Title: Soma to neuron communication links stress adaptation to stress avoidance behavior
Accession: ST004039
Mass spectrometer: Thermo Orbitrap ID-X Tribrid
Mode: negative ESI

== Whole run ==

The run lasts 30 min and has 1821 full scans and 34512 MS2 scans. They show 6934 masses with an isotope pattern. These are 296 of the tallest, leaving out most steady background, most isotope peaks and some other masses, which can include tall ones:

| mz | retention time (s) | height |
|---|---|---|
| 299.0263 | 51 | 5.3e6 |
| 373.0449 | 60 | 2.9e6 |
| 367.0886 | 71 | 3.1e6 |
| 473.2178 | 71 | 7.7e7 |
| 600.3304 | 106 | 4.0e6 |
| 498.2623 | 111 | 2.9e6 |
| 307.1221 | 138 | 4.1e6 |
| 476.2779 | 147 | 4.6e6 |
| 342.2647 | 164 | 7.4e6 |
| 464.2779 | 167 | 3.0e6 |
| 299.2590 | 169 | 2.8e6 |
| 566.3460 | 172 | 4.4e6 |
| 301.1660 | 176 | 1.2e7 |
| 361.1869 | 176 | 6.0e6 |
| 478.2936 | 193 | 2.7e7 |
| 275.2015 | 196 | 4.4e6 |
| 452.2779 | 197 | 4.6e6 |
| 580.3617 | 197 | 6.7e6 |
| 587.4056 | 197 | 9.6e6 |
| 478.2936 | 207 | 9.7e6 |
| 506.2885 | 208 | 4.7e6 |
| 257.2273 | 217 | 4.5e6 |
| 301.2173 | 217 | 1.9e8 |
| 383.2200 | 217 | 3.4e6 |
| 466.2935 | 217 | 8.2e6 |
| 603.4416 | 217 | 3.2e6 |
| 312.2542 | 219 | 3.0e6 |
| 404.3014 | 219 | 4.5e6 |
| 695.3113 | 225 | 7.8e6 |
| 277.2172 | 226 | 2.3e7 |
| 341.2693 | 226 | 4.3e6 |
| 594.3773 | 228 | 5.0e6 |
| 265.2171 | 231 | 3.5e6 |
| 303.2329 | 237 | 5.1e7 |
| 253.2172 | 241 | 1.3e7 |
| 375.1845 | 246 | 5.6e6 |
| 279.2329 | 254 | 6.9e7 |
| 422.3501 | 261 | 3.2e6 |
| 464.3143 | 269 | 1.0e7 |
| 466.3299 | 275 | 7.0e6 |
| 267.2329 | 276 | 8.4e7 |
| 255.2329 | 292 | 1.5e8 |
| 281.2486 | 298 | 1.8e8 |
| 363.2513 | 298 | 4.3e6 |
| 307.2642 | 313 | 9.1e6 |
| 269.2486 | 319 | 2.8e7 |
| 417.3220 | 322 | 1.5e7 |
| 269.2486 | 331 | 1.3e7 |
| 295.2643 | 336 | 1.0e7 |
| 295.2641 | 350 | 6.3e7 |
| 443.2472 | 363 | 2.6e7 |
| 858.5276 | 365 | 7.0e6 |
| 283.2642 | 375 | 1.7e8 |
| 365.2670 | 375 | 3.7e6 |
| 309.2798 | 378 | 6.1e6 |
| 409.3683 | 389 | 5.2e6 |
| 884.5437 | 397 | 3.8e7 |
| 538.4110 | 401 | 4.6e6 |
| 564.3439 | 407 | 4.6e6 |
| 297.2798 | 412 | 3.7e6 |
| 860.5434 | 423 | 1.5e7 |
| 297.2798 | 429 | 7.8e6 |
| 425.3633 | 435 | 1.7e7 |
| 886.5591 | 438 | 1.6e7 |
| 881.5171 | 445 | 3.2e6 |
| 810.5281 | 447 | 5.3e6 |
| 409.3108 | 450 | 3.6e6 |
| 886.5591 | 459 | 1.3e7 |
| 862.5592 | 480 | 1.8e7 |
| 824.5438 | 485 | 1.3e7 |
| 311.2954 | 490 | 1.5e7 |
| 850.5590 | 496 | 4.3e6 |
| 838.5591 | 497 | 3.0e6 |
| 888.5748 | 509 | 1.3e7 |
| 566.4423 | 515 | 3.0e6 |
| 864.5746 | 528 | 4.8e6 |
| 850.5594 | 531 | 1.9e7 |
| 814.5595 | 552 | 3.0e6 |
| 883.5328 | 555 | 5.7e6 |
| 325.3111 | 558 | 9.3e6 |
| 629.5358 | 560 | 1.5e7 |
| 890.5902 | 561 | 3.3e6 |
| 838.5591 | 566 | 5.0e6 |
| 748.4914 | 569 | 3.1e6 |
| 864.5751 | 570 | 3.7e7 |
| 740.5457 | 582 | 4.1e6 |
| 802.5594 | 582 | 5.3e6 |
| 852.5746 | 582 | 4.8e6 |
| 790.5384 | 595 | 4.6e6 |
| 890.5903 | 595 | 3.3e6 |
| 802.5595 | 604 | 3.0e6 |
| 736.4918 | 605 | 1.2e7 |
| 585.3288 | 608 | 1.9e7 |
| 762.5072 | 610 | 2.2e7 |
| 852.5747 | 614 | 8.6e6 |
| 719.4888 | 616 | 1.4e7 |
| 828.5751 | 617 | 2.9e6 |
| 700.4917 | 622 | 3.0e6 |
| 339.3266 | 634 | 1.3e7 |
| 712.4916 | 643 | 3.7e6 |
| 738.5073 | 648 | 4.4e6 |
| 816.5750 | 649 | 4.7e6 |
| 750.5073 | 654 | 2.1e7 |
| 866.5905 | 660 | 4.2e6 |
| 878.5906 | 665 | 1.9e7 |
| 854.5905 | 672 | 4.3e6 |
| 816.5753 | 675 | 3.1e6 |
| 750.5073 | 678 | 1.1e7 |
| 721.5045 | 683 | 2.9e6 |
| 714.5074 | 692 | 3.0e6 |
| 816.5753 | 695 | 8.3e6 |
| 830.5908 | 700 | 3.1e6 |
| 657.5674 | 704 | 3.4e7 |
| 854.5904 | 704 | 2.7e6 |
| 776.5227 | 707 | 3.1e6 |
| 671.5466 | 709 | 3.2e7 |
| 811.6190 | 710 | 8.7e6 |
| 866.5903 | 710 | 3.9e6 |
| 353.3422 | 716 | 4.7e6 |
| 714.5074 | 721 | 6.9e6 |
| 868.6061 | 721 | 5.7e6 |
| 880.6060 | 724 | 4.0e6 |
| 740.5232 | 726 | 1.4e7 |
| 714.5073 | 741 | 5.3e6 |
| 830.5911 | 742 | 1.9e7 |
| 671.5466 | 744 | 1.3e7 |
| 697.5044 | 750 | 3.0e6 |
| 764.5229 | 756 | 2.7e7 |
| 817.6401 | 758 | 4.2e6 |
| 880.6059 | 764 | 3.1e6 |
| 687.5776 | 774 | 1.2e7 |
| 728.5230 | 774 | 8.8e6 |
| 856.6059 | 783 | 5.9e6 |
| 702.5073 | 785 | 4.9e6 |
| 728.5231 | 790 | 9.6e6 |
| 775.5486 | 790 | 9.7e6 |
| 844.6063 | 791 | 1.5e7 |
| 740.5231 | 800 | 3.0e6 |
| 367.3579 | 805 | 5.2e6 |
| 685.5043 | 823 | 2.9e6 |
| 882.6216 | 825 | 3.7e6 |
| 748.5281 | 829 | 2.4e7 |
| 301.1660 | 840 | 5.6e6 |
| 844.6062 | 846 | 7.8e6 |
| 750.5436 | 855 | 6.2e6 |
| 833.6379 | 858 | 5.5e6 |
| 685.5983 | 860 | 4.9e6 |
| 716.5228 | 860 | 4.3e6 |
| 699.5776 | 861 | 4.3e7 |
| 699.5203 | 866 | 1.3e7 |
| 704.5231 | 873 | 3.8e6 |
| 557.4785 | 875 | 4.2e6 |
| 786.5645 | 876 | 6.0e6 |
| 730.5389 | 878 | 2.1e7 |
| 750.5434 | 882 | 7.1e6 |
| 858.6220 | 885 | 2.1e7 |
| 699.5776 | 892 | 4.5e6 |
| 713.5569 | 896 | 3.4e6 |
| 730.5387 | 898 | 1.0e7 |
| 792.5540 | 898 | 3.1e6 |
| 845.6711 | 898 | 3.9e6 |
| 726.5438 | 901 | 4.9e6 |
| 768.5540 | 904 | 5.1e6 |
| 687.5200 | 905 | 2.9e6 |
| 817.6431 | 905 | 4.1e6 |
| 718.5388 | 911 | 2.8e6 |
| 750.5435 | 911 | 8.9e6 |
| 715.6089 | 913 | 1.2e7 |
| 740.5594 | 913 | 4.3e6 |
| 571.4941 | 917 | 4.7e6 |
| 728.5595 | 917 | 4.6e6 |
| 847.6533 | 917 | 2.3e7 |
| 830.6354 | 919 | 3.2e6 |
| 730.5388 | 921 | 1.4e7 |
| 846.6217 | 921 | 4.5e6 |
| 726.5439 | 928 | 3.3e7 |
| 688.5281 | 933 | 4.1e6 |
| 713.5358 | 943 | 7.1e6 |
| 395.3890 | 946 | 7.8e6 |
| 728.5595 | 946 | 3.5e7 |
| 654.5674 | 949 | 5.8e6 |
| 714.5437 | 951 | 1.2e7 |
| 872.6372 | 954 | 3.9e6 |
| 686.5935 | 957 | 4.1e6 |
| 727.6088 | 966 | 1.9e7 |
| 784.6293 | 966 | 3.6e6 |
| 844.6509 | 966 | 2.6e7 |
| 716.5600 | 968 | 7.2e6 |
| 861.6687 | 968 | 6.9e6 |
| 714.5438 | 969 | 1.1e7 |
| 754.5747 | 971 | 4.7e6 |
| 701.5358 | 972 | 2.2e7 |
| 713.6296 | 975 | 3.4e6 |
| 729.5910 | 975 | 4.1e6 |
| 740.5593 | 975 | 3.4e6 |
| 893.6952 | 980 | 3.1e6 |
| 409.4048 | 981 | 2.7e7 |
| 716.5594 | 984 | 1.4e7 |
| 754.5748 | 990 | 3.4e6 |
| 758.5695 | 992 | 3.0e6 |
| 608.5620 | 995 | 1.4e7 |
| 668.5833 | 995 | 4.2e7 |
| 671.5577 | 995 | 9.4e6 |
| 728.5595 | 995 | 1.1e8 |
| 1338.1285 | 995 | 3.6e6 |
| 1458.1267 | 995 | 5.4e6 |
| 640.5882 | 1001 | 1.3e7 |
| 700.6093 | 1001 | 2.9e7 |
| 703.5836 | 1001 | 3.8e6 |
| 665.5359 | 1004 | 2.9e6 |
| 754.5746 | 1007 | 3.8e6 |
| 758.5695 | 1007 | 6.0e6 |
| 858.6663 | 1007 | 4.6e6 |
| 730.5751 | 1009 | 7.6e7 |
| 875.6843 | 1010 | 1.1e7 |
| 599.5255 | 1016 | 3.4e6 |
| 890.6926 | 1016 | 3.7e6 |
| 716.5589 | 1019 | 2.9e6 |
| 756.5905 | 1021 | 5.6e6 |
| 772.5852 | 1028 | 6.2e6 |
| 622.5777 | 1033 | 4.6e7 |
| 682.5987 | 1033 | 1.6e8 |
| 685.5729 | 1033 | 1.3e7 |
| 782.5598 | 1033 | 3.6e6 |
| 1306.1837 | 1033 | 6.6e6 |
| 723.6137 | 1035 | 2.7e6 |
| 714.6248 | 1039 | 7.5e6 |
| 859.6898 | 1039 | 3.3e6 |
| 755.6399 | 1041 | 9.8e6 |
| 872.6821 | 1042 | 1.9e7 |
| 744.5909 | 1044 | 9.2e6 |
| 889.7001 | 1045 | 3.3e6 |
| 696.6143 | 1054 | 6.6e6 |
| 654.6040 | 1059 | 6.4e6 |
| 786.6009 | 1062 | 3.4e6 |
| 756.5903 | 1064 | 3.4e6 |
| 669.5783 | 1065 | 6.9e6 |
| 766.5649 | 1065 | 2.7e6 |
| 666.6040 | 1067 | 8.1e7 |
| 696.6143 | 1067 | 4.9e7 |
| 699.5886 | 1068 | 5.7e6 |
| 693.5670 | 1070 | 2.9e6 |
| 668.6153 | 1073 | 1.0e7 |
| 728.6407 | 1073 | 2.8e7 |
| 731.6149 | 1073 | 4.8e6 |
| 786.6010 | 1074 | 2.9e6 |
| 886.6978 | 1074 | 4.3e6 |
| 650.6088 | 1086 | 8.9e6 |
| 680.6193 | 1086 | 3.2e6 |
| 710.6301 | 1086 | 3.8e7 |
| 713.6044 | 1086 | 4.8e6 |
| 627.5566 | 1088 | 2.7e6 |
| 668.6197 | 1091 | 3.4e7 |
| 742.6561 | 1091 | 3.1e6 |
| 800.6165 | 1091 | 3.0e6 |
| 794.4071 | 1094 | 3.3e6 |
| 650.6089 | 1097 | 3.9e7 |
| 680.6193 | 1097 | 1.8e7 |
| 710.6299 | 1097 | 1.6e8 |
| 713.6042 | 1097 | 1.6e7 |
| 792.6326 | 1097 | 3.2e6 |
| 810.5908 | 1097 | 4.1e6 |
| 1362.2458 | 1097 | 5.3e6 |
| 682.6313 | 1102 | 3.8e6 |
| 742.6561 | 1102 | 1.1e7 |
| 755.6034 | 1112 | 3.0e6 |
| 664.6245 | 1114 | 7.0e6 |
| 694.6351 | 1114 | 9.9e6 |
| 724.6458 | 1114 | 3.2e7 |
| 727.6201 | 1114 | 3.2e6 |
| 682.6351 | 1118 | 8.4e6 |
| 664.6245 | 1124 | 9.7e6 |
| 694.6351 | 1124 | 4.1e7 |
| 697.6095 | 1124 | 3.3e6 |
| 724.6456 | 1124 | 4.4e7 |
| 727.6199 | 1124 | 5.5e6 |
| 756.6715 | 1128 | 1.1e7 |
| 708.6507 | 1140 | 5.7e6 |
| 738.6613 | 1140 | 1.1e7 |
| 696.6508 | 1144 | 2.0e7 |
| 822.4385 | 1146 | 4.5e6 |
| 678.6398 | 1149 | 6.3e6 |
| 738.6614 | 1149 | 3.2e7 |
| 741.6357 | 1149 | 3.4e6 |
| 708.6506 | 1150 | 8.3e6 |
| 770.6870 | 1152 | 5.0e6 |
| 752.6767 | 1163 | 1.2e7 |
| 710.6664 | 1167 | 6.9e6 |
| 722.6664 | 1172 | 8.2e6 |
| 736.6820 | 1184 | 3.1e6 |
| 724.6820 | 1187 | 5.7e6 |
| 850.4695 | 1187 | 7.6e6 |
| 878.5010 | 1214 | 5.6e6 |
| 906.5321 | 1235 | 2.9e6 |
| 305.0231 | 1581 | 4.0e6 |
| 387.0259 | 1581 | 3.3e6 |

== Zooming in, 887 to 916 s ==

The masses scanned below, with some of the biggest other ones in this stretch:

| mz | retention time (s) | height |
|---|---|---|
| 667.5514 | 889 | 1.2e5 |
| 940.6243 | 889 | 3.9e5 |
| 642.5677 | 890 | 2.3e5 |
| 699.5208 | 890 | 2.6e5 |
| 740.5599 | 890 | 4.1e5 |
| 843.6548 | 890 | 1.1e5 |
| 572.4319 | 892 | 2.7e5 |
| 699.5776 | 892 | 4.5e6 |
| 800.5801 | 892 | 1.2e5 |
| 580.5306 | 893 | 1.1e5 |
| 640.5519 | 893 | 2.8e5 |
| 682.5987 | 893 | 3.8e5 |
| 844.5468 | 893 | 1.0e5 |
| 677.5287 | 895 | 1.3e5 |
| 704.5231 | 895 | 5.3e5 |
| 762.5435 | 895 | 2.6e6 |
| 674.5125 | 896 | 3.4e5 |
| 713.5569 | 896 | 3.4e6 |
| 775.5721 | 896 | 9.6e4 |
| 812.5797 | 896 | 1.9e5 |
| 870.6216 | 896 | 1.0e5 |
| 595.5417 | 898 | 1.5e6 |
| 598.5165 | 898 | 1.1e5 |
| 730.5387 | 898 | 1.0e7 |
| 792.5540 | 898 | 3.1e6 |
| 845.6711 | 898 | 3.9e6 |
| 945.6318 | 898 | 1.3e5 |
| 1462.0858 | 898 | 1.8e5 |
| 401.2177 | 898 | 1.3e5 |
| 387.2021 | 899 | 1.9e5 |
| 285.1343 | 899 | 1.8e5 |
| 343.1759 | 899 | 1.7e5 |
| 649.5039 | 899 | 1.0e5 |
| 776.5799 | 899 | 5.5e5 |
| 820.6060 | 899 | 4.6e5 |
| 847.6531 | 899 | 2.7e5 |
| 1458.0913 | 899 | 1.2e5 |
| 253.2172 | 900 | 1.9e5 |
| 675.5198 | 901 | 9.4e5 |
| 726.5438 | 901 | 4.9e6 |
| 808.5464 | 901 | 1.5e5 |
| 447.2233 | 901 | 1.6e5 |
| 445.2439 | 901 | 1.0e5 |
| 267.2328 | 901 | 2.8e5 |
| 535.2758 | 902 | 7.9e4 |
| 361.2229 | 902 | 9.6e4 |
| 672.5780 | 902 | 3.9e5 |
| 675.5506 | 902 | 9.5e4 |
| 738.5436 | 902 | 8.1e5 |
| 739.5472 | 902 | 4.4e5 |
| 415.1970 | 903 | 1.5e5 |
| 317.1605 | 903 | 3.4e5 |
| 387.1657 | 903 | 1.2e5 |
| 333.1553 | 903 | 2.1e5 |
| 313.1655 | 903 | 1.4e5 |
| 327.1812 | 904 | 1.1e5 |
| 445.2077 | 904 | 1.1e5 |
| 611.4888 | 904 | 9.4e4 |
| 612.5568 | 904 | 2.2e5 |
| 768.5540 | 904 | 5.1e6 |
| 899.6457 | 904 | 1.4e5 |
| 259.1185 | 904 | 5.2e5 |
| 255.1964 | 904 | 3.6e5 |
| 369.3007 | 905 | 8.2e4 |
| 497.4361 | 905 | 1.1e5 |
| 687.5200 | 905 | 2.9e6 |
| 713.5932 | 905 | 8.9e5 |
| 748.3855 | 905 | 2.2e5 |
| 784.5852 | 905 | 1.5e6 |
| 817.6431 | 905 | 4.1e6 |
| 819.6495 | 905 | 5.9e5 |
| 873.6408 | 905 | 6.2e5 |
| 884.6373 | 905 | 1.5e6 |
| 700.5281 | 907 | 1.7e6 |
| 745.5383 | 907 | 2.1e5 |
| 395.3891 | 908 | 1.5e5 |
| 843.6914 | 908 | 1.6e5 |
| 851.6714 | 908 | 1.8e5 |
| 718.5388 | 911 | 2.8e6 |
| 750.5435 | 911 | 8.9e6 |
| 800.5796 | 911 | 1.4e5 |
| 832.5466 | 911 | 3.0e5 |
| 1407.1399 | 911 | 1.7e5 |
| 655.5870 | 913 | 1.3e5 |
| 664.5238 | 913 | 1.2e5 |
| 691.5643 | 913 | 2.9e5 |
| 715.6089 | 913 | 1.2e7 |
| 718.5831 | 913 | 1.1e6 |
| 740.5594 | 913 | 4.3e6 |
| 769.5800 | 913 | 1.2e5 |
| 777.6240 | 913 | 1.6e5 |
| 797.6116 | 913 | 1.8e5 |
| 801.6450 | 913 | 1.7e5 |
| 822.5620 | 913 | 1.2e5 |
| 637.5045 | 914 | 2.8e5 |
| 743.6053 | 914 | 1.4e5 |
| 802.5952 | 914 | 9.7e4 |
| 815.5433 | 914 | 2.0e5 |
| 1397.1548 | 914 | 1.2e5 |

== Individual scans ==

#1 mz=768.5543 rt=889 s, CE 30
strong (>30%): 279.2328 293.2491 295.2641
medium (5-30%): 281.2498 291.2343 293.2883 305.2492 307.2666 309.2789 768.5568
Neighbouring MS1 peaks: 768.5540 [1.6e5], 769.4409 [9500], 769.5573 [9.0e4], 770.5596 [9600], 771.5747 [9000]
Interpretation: [M-H]- of PE 19:1_19:2, C43H80NO8P (rule-based lipid annotation).
Annotated peaks:
  279.2328 C18H31O2-
  293.2491 C19H33O2-
  295.2641 C19H35O2-
  305.2492 C20H33O2-
  309.2789 C20H37O2-
  768.5568 C43H79NO8P- (precursor)

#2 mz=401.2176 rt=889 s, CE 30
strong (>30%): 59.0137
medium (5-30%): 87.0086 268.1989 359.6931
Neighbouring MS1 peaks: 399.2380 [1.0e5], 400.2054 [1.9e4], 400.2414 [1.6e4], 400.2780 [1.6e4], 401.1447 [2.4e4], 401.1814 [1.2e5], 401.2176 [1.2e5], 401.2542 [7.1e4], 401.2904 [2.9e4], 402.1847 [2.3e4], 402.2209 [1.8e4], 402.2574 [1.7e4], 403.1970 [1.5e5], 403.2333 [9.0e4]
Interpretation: Composition C20H33O8-; not identified further. Estimated probability 0.96.
Annotated peaks:
  59.0137 C2H3O2-
  87.0086 C3H3O3-

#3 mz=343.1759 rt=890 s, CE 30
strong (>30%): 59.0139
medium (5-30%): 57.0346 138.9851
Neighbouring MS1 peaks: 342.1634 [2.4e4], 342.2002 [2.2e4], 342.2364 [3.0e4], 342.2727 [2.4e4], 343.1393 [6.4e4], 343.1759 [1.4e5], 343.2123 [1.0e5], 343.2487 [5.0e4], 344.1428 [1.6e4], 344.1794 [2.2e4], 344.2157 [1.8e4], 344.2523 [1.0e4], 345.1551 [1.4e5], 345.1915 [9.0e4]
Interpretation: Composition C17H27O7-; not identified further. Estimated probability 0.92.
Annotated peaks:
  57.0346 C3H5O-
  59.0139 C2H3O2-

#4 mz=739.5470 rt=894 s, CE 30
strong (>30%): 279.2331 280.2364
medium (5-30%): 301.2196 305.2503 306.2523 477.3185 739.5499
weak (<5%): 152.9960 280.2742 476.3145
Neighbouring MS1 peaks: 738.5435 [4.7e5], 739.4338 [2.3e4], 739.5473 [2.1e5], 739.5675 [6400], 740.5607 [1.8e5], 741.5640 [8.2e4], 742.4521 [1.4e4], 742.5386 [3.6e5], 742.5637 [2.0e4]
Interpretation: Best ion formula, uncertain: C42H77NO7P-.

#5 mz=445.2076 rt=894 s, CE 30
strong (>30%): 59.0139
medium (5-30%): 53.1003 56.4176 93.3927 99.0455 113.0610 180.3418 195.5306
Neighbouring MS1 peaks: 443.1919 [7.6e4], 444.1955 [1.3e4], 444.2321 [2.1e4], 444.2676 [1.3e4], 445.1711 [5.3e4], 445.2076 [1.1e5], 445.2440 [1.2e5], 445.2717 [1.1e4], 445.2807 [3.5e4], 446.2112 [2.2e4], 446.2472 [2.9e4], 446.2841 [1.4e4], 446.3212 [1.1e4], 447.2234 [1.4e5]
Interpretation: Best ion formula, uncertain: C21H33O10-. Estimated probability 0.85. The spectrum may be mixed.
Annotated peaks:
  59.0139 C2H3O2-
  99.0455 C5H7O2-
  113.0610 C6H9O2-

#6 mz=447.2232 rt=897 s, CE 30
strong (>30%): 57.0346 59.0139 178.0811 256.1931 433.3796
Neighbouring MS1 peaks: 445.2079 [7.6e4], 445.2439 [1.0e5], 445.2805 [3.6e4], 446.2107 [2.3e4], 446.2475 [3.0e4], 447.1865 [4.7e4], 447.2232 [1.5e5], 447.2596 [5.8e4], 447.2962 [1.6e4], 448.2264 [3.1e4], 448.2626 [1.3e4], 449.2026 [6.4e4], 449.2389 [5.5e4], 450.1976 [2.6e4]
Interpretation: Best ion formula, uncertain: C21H35O10-. Estimated probability 0.64.
Annotated peaks:
  57.0346 C3H5O-
  59.0139 C2H3O2-

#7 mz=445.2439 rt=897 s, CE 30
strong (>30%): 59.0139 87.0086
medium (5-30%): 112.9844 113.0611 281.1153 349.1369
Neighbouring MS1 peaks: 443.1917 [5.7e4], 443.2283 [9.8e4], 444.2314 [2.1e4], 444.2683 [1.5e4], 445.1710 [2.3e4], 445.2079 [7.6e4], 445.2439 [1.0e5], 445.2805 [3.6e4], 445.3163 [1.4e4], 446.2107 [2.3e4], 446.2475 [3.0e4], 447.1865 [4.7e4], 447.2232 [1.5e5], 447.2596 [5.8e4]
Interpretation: Best ion formula, uncertain: C22H37O9-. Estimated probability 0.75. The spectrum may be mixed.
Annotated peaks:
  59.0139 C2H3O2-
  87.0086 C3H3O3-
  113.0611 C6H9O2-

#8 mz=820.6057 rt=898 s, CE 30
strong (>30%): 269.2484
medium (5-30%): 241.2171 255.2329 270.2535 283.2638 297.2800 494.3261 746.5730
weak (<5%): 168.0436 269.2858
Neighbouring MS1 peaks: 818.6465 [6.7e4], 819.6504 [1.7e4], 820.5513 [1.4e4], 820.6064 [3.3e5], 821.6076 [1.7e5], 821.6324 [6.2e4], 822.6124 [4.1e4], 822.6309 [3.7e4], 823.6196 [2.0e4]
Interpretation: PC 17:0_17:0, C42H84NO8P, [M+CH3COO]-; phosphatidylcholine by its class-specific fragments.
Annotated peaks:
  241.2171 C15H29O2-
  255.2329 C16H31O2-
  269.2484 C17H33O2-
  283.2638 C18H35O2-
  297.2800 C19H37O2-
  494.3261 C24H49NO7P-

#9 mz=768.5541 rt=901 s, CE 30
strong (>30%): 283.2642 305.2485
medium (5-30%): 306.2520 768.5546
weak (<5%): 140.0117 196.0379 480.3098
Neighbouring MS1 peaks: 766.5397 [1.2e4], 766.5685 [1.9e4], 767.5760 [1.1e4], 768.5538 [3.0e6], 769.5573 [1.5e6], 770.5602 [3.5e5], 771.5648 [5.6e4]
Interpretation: Level 3: PE 18:0_20:3 | C43H80NO8P | [M-H]-.
Annotated peaks:
  283.2642 C18H35O2-
  305.2485 C20H33O2-
  480.3098 C23H47NO7P-
  768.5546 C43H79NO8P- (precursor)

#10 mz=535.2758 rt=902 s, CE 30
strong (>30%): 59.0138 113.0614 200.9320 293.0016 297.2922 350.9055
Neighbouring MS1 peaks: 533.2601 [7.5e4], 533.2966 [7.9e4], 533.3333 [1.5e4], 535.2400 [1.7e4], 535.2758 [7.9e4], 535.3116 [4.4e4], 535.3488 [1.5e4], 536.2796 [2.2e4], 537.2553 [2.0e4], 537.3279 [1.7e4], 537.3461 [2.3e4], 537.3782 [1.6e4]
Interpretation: Best ion formula, uncertain: C25H43O12-. Another ion of the same compound would help confirm this.

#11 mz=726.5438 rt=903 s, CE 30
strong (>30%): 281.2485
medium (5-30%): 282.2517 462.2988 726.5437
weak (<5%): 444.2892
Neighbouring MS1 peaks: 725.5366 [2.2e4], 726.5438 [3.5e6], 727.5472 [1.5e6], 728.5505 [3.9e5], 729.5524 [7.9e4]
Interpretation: Composition C41H77NO7P-; not identified further. Estimated probability 1.00.
Annotated peaks:
  281.2485 C18H33O2-
  444.2892 C23H43NO5P-
  462.2988 C23H45NO6P-
  726.5437 C41H77NO7P- (precursor)

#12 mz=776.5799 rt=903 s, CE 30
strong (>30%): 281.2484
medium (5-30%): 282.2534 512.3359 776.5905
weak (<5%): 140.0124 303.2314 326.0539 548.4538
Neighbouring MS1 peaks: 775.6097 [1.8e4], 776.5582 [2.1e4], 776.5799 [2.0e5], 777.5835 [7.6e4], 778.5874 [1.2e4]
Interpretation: Ion C42H83NO9P-, likely [M-H]- of C42H84NO9P; structure open. Estimated probability 0.75. Likely class: Glycerophospholipids.
Annotated peaks:
  281.2484 C18H33O2-
  512.3359 C24H51NO8P-

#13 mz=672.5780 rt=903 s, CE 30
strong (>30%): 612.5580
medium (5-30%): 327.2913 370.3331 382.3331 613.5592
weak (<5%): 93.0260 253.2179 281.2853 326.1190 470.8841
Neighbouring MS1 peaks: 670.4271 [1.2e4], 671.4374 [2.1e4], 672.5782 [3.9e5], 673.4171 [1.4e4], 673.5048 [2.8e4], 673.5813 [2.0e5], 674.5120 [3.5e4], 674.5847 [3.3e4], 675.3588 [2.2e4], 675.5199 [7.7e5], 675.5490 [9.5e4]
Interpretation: Ion C39H78NO7-, likely [M+CH3COO]- of C37H75NO5; structure open. Estimated probability 0.98.
Annotated peaks:
  327.2913 C20H39O3-
  370.3331 C22H44NO3-
  382.3331 C23H44NO3-
  612.5580 C37H74NO5- (C2H4O2 lost)

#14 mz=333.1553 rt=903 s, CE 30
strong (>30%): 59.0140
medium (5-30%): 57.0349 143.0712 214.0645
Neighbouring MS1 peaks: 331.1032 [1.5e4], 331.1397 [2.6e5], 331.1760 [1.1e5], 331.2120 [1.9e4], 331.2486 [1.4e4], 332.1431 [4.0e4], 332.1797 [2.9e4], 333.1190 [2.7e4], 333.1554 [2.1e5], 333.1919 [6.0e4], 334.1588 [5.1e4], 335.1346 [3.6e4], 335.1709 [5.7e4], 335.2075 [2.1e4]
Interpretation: Best ion formula, uncertain: C15H25O8-. Estimated probability 0.64.
Annotated peaks:
  57.0349 C3H5O-
  59.0140 C2H3O2-
  143.0712 C7H11O3-

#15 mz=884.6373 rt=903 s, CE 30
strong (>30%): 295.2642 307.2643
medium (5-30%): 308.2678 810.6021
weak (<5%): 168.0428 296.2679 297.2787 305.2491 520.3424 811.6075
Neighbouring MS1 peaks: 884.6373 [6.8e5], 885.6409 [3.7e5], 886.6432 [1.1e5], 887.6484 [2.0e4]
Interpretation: [M+CH3COO]- of PC 19:1_20:2, C47H88NO8P (rule-based lipid annotation).
Annotated peaks:
  168.0428 C4H11NO4P-
  295.2642 C19H35O2-
  307.2643 C20H35O2-
  520.3424 C26H51NO7P-
  810.6021 C46H85NO8P- (C3H6O2 lost)

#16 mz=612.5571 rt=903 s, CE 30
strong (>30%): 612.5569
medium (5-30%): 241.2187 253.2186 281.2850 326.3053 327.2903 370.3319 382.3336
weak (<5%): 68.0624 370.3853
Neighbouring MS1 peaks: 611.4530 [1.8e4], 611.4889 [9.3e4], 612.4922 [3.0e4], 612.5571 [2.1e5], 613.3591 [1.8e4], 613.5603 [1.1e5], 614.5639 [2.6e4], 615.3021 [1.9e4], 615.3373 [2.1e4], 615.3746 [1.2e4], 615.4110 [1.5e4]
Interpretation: Appears at about the same time as scan 13, and the two masses fit one molecule, C37H75NO5, as [M+CH3COO]- there and [M-H]- here. Probably Cer 37:0;O4, C37H75NO5, as [M-H]-. Estimated probability 0.89.
Annotated peaks:
  281.2850 C19H37O-
  327.2903 C20H39O3-
  370.3319 C22H44NO3-
  382.3336 C23H44NO3-
  612.5569 C37H74NO5- (precursor)

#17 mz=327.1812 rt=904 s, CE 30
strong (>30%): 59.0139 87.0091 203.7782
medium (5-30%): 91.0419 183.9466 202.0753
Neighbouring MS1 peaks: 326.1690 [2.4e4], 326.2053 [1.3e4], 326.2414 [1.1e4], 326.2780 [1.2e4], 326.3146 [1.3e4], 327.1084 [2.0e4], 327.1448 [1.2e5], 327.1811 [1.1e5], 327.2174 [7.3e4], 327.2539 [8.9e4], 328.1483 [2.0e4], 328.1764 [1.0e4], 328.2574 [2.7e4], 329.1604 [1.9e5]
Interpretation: Best ion formula, uncertain: C17H27O6-. Estimated probability 0.64. The spectrum may be mixed.
Annotated peaks:
  59.0139 C2H3O2-
  87.0091 C3H3O3-

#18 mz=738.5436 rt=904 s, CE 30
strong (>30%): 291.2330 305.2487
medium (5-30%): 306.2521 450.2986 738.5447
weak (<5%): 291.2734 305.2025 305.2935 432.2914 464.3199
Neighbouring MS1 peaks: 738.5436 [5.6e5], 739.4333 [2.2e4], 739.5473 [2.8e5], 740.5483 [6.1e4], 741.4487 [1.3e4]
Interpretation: Ion C42H77NO7P-, likely [M-H]- of C42H78NO7P; structure open. Estimated probability 0.98.
Annotated peaks:
  291.2330 C19H31O2-
  305.2487 C20H33O2-
  450.2986 C22H45NO6P-
  738.5447 C42H77NO7P- (precursor)

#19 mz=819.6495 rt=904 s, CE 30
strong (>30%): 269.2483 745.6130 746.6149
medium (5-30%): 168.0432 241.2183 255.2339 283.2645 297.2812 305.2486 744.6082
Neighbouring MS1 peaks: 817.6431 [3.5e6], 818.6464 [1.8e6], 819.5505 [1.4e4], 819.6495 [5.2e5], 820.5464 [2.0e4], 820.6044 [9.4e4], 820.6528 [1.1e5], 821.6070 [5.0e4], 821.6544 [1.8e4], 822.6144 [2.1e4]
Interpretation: Best ion formula, uncertain: C45H90N2O8P-. The selected precursor is its M+2 isotope peak. Estimated probability 0.69.

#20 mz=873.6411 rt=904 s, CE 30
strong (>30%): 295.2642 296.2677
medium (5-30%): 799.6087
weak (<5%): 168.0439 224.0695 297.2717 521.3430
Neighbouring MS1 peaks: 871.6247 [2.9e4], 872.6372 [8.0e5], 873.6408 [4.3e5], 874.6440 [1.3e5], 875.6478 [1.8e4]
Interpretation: Probably PC 38:2, C46H88NO8P, as [M+CH3COO]-. The selected precursor is its M+1 isotope peak. Estimated probability 0.86.

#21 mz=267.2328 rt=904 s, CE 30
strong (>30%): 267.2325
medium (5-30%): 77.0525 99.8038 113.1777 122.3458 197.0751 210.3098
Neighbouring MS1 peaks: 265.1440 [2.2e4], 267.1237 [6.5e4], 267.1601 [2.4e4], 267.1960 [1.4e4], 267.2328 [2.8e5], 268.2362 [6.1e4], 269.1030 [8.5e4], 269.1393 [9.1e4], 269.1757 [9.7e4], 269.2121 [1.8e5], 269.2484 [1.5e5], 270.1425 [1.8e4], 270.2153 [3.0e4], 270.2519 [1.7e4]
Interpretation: Best ion formula, uncertain: C17H31O2-. Another ion of the same compound would help confirm this.

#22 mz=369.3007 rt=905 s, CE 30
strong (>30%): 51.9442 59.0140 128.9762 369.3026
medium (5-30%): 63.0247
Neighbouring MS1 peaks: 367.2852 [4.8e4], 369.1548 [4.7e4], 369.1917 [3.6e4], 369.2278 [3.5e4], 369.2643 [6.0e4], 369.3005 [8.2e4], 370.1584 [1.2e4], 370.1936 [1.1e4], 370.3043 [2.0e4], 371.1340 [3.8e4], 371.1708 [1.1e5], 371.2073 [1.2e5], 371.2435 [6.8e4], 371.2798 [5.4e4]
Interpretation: Composition C22H41O4-; not identified further. Estimated probability 0.97.
Annotated peaks:
  59.0140 C2H3O2-
  63.0247 C5H3-
  369.3026 C22H41O4- (precursor)

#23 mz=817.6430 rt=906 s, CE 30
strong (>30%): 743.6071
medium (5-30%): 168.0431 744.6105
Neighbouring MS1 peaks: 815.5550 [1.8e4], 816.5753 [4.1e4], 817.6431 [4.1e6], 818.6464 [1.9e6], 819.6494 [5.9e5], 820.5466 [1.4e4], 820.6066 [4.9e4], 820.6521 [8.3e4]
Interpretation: [M+CH3COO]- of SM 38:1;O2, C43H87N2O6P. Estimated probability 0.98.
Annotated peaks:
  168.0431 C4H11NO4P-
  743.6071 C42H84N2O6P- (C3H6O2 lost)

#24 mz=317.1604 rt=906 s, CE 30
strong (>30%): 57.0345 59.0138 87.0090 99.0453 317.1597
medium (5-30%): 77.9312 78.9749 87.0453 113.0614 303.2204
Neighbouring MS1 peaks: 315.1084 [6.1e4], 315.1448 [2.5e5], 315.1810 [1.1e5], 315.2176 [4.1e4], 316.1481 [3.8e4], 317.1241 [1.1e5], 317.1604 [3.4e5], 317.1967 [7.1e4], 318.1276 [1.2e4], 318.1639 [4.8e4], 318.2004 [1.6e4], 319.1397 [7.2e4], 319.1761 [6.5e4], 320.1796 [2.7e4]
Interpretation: Composition C15H25O7-; not identified further. Estimated probability 0.92.
Annotated peaks:
  57.0345 C3H5O-
  59.0138 C2H3O2-
  87.0090 C3H3O3-
  87.0453 C4H7O2-
  99.0453 C5H7O2-
  113.0614 C6H9O2-
  317.1597 C15H25O7- (precursor)

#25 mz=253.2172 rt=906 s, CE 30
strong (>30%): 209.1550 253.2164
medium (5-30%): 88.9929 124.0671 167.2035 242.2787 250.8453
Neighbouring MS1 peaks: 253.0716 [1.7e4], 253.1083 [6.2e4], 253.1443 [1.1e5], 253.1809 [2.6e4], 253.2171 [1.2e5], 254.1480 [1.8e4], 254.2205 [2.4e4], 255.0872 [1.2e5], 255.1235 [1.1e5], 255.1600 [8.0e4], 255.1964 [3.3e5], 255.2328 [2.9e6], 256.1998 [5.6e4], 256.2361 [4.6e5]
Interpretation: Composition C16H29O2-; not identified further. Possibly formed in the source. Estimated probability 0.95.
Annotated peaks:
  209.1550 C13H21O2- (C3H8 lost)
  253.2164 C16H29O2- (precursor)

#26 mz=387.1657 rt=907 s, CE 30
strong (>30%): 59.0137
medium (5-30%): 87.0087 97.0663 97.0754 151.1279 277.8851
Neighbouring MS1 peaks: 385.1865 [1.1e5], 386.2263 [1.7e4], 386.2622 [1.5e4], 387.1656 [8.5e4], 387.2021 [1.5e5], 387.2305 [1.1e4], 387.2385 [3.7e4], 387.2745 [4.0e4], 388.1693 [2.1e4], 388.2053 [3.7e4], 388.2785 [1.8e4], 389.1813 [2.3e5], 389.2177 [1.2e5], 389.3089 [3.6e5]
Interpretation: Composition C18H27O9-; not identified further. Estimated probability 0.98.
Annotated peaks:
  59.0137 C2H3O2-
  87.0087 C3H3O3-
  97.0663 C6H9O-

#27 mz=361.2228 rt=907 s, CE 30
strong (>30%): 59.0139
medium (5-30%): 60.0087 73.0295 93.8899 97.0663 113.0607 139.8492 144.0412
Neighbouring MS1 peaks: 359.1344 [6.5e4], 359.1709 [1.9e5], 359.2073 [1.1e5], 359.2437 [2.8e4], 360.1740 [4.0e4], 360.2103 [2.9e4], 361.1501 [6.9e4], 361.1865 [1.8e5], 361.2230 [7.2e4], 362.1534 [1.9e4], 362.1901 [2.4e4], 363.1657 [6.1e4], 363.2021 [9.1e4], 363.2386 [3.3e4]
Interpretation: Composition C18H33O7-; not identified further. Estimated probability 0.97.
Annotated peaks:
  59.0139 C2H3O2-
  73.0295 C3H5O2-
  97.0663 C6H9O-
  113.0607 C6H9O2-

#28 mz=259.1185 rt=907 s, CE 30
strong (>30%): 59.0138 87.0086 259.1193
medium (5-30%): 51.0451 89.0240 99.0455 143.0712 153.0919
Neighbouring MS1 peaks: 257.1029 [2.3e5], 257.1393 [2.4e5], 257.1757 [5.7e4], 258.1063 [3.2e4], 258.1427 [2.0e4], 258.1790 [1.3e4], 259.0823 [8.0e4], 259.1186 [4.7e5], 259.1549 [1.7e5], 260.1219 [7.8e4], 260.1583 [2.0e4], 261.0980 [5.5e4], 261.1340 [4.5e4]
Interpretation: Composition C12H19O6-; not identified further. Possibly formed in the source. Estimated probability 1.00.
Annotated peaks:
  59.0138 C2H3O2-
  87.0086 C3H3O3-
  89.0240 C3H5O3-
  99.0455 C5H7O2-
  143.0712 C7H11O3-
  153.0919 C9H13O2-
  259.1193 C12H19O6- (precursor)

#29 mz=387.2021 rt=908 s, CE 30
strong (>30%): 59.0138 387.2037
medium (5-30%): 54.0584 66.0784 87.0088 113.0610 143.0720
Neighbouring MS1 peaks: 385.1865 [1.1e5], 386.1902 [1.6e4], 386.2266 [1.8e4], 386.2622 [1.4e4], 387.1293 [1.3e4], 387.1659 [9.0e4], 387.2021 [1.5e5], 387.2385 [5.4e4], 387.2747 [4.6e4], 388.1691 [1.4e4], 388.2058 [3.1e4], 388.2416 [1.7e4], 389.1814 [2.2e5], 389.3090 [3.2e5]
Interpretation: Composition C19H31O8-; not identified further. Estimated probability 0.99.
Annotated peaks:
  59.0138 C2H3O2-
  87.0088 C3H3O3-
  113.0610 C6H9O2-
  143.0720 C7H11O3-
  387.2037 C19H31O8- (precursor)

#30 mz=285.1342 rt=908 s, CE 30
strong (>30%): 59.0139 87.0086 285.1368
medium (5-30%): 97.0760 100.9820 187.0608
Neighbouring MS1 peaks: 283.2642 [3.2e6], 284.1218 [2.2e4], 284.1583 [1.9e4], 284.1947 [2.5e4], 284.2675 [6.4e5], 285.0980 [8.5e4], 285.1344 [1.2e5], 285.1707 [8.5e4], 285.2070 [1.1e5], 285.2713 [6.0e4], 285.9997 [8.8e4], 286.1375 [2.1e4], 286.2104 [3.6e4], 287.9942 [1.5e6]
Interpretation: Composition C14H21O6-; not identified further. Estimated probability 0.91.
Annotated peaks:
  59.0139 C2H3O2-
  87.0086 C3H3O3-
  187.0608 C8H11O5- (C6H10O lost)
  285.1368 C14H21O6- (precursor)

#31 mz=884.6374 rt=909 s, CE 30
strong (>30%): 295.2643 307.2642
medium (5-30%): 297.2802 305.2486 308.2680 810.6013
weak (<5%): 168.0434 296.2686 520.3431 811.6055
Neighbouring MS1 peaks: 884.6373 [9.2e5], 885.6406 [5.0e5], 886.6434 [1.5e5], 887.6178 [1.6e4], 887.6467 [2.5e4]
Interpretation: The fragments point to phosphatidylcholine: PC 19:1_20:2, C47H88NO8P, [M+CH3COO]-.
Annotated peaks:
  295.2643 C19H35O2-
  297.2802 C19H37O2-
  305.2486 C20H33O2-
  307.2642 C20H35O2-
  810.6013 C46H85NO8P- (C3H6O2 lost)

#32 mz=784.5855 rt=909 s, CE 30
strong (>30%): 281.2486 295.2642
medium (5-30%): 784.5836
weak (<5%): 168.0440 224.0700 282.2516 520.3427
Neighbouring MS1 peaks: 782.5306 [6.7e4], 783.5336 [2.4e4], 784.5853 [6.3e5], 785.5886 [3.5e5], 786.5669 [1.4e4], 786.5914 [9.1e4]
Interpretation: Ion C44H83NO8P-, likely [M-H]- of C44H84NO8P; structure open. Estimated probability 0.99.
Annotated peaks:
  281.2486 C18H33O2-
  295.2642 C19H35O2-
  784.5836 C44H83NO8P- (precursor)

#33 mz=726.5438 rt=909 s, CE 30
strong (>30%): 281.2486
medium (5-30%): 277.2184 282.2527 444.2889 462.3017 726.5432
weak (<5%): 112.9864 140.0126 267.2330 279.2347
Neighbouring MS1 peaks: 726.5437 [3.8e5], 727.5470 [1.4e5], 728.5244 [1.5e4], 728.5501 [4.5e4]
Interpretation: [M-H]- of PE O-36:3, C41H78NO7P. Estimated probability 0.96.
Annotated peaks:
  267.2330 C17H31O2-
  281.2486 C18H33O2-
  444.2889 C23H43NO5P-
  726.5432 C41H77NO7P- (precursor)

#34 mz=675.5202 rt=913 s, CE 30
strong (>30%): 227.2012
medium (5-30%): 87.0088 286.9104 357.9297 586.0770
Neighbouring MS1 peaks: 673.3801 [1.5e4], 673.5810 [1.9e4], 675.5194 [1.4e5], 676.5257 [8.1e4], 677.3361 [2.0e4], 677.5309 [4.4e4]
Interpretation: Candidate ion formulas, none certain: C41H71O7-, score 0.69. Top candidate: [M-H]- of C41H72O7. If C41H71O7-: peaks explained: 227.2012 C14H27O2-, 87.0088 C3H3O3-. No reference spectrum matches.

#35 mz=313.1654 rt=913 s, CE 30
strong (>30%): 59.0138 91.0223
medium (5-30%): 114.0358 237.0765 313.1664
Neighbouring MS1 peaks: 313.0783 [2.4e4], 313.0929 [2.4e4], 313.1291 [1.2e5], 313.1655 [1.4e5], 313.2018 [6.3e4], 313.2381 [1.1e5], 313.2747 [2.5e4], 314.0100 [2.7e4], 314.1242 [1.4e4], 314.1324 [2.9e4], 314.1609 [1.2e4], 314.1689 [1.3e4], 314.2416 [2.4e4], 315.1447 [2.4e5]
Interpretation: Best ion formula, uncertain: C16H25O6-. A better scan would help confirm this. Estimated probability 0.86. The spectrum may be mixed.
Annotated peaks:
  59.0138 C2H3O2-
  313.1664 C16H25O6- (precursor)

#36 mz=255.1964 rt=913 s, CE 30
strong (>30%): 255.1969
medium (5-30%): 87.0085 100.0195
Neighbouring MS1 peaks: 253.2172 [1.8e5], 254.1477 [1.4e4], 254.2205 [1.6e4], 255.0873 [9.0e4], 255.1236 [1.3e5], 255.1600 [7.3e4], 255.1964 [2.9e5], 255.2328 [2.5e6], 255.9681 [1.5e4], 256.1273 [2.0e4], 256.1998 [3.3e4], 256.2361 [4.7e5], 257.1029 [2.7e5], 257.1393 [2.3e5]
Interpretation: Best ion formula, uncertain: C15H27O3-. A better scan would help confirm this. Estimated probability 0.87. The spectrum may be mixed.
Annotated peaks:
  87.0085 C3H3O3-
  255.1969 C15H27O3- (precursor)

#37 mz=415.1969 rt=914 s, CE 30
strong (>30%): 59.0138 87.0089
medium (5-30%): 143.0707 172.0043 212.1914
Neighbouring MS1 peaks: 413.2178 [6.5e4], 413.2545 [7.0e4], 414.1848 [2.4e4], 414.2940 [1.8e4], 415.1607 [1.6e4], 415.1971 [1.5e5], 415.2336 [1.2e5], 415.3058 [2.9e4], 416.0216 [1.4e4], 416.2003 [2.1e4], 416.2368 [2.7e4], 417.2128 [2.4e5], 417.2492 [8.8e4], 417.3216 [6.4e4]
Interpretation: Best ion formula, uncertain: C20H31O9-. Estimated probability 0.71. The spectrum may be mixed.
Annotated peaks:
  59.0138 C2H3O2-
  87.0089 C3H3O3-
  143.0707 C7H11O3-

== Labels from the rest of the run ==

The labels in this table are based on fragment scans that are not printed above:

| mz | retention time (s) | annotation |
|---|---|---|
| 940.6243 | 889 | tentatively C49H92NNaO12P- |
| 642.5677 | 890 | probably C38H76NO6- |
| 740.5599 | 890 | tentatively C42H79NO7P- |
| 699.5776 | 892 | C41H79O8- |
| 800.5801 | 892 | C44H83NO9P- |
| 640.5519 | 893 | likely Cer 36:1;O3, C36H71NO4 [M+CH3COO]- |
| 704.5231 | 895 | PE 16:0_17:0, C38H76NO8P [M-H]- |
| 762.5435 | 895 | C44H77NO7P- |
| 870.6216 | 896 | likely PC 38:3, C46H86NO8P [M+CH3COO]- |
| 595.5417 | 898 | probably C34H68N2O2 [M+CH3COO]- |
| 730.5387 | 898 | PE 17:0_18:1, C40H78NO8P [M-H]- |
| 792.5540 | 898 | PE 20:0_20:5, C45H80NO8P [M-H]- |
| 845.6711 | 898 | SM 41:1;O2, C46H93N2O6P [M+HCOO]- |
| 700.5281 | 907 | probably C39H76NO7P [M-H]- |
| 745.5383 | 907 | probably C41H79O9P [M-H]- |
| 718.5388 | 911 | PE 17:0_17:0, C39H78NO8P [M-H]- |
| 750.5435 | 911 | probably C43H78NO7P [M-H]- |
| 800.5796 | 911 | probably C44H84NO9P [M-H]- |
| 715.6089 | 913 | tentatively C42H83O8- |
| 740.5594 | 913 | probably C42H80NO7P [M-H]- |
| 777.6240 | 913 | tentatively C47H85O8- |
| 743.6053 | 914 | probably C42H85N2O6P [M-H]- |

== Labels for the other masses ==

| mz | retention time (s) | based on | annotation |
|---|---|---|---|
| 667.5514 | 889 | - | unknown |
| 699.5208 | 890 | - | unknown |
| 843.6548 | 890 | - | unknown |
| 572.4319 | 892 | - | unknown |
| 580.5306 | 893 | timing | probably [M-H]- of the molecule that gives 640.5519 (likely Cer 36:1;O3) |
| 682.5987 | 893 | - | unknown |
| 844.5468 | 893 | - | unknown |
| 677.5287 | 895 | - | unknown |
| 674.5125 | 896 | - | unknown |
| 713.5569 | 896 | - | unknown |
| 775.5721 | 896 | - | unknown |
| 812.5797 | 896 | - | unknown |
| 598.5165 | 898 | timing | probably [M+NO3]- of the molecule that gives 595.5417 (C34H68N2O2) |
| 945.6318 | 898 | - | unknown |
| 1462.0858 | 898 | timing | probably [2M-H]- of the molecule that gives 730.5387 (PE 17:0_18:1) |
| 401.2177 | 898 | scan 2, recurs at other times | C20H33O8- (perhaps background, or a peak's tail) |
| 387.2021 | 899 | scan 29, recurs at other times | C19H31O8- (perhaps background, or a peak's tail) |
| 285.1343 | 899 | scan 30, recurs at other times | C14H21O6- (perhaps background, or a peak's tail) |
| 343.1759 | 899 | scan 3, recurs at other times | C17H27O7- (perhaps background, or a peak's tail) |
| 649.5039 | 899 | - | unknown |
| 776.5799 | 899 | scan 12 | probably C42H84NO9P [M-H]- |
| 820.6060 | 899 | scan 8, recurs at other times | PC 17:0_17:0, C42H84NO8P [M+CH3COO]- (perhaps background, or a peak's tail) |
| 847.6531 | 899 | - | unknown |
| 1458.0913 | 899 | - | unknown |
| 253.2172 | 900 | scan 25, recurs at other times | C16H29O2- (perhaps background, or a peak's tail) |
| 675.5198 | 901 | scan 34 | unknown |
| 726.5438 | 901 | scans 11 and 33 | PE O-36:3, C41H78NO7P [M-H]- |
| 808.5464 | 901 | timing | probably [M-H+CH3COONa]- of the molecule that gives 726.5438 (PE O-36:3) |
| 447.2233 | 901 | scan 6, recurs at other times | tentatively C21H35O10- (perhaps background, or a peak's tail) |
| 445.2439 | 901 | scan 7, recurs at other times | tentatively C22H37O9- (the spectrum may be mixed) (perhaps background, or a peak's tail) |
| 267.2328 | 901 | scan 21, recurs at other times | tentatively C17H31O2- (perhaps background, or a peak's tail) |
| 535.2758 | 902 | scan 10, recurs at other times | tentatively C25H43O12- (perhaps background, or a peak's tail) |
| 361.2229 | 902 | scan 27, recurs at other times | C18H33O7- (perhaps background, or a peak's tail) |
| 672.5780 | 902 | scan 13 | probably C37H75NO5 [M+CH3COO]- |
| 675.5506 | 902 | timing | probably [M+NO3]- of the molecule that gives 612.5568 (likely Cer 37:0;O4) |
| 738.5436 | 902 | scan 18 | probably C42H78NO7P [M-H]- |
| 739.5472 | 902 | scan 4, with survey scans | probably an isotope peak of 738.5436 |
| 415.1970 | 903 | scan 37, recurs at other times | tentatively C20H31O9- (the spectrum may be mixed) (perhaps background, or a peak's tail) |
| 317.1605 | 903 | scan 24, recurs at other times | C15H25O7- (perhaps background, or a peak's tail) |
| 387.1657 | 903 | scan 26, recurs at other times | C18H27O9- (perhaps background, or a peak's tail) |
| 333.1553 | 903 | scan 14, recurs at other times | tentatively C15H25O8- (perhaps background, or a peak's tail) |
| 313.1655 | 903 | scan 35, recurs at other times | tentatively C16H25O6- (the spectrum may be mixed) (perhaps background, or a peak's tail) |
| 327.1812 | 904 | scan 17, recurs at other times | tentatively C17H27O6- (the spectrum may be mixed) (perhaps background, or a peak's tail) |
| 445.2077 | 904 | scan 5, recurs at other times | tentatively C21H33O10- (the spectrum may be mixed) (perhaps background, or a peak's tail) |
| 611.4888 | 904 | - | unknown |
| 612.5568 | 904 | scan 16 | likely Cer 37:0;O4, C37H75NO5 [M-H]- |
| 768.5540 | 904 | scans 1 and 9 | PE 19:1_19:2, C43H80NO8P [M-H]- |
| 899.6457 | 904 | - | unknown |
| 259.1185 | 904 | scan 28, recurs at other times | C12H19O6- (perhaps background, or a peak's tail) |
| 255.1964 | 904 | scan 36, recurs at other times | tentatively C15H27O3- (the spectrum may be mixed) (perhaps background, or a peak's tail) |
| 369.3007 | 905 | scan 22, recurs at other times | C22H41O4- (perhaps background, or a peak's tail) |
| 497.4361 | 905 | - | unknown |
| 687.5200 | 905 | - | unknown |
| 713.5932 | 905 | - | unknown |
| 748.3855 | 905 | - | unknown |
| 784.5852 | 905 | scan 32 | probably C44H84NO8P [M-H]- |
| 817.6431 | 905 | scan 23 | SM 38:1;O2, C43H87N2O6P [M+CH3COO]- |
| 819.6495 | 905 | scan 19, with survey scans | probably an isotope peak of 817.6431 |
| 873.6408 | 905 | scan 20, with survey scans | probably an isotope peak of 872.6370 |
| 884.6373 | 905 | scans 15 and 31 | PC 19:1_20:2, C47H88NO8P [M+CH3COO]- |
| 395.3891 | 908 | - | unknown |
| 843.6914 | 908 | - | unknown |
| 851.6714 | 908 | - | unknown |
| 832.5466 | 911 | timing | probably [M-H+CH3COONa]- of the molecule that gives 750.5435 (C43H78NO7P) |
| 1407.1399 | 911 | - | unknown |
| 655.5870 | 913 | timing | probably [M-H]- of the molecule that gives 715.6089 (tentatively C40H80O6) |
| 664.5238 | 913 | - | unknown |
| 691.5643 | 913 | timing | probably [M+Cl]- of the molecule that gives 715.6089 (tentatively C40H80O6) |
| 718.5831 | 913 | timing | probably [M+NO3]- of the molecule that gives 715.6089 (tentatively C40H80O6) |
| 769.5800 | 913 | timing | probably [M+CF3COO]- of the molecule that gives 715.6089 (tentatively C40H80O6) |
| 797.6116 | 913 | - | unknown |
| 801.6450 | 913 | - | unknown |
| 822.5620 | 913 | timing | probably [M-H+CH3COONa]- of the molecule that gives 740.5594 (C42H80NO7P) |
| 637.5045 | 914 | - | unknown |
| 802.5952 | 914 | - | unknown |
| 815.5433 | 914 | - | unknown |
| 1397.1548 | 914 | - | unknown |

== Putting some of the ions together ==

- At 893 s, 2 masses probably come from one molecule, likely Cer 36:1;O3 (C36H71NO4): 640.5519 [M+CH3COO]- and 580.5306 [M-H]-.
- At 898 s, 2 masses probably come from one molecule, PE 17:0_18:1 (C40H78NO8P): 730.5387 [M-H]- and 1462.0858 [2M-H]-.
- At 898 s, 2 masses probably come from one molecule, C34H68N2O2: 595.5417 [M+CH3COO]- and 598.5165 [M+NO3]-.
- At 901 s, 2 masses probably come from one molecule, PE O-36:3 (C41H78NO7P): 726.5438 [M-H]- and 808.5464 [M-H+CH3COONa]-.
- At 904 s, 2 masses probably come from one molecule, likely Cer 37:0;O4 (C37H75NO5): 612.5568 [M-H]- and 675.5506 [M+NO3]-.
- At 911 s, 2 masses probably come from one molecule, C43H78NO7P: 750.5435 [M-H]- and 832.5466 [M-H+CH3COONa]-.
- At 913 s, 2 masses probably come from one molecule, C42H80NO7P: 740.5594 [M-H]- and 822.5620 [M-H+CH3COONa]-.
- At 913 s, 5 masses probably come from one molecule, C40H80O6: 715.6089 [M+CH3COO]-, 655.5870 [M-H]-, 691.5643 [M+Cl]-, 718.5831 [M+NO3]- and 769.5800 [M+CF3COO]-.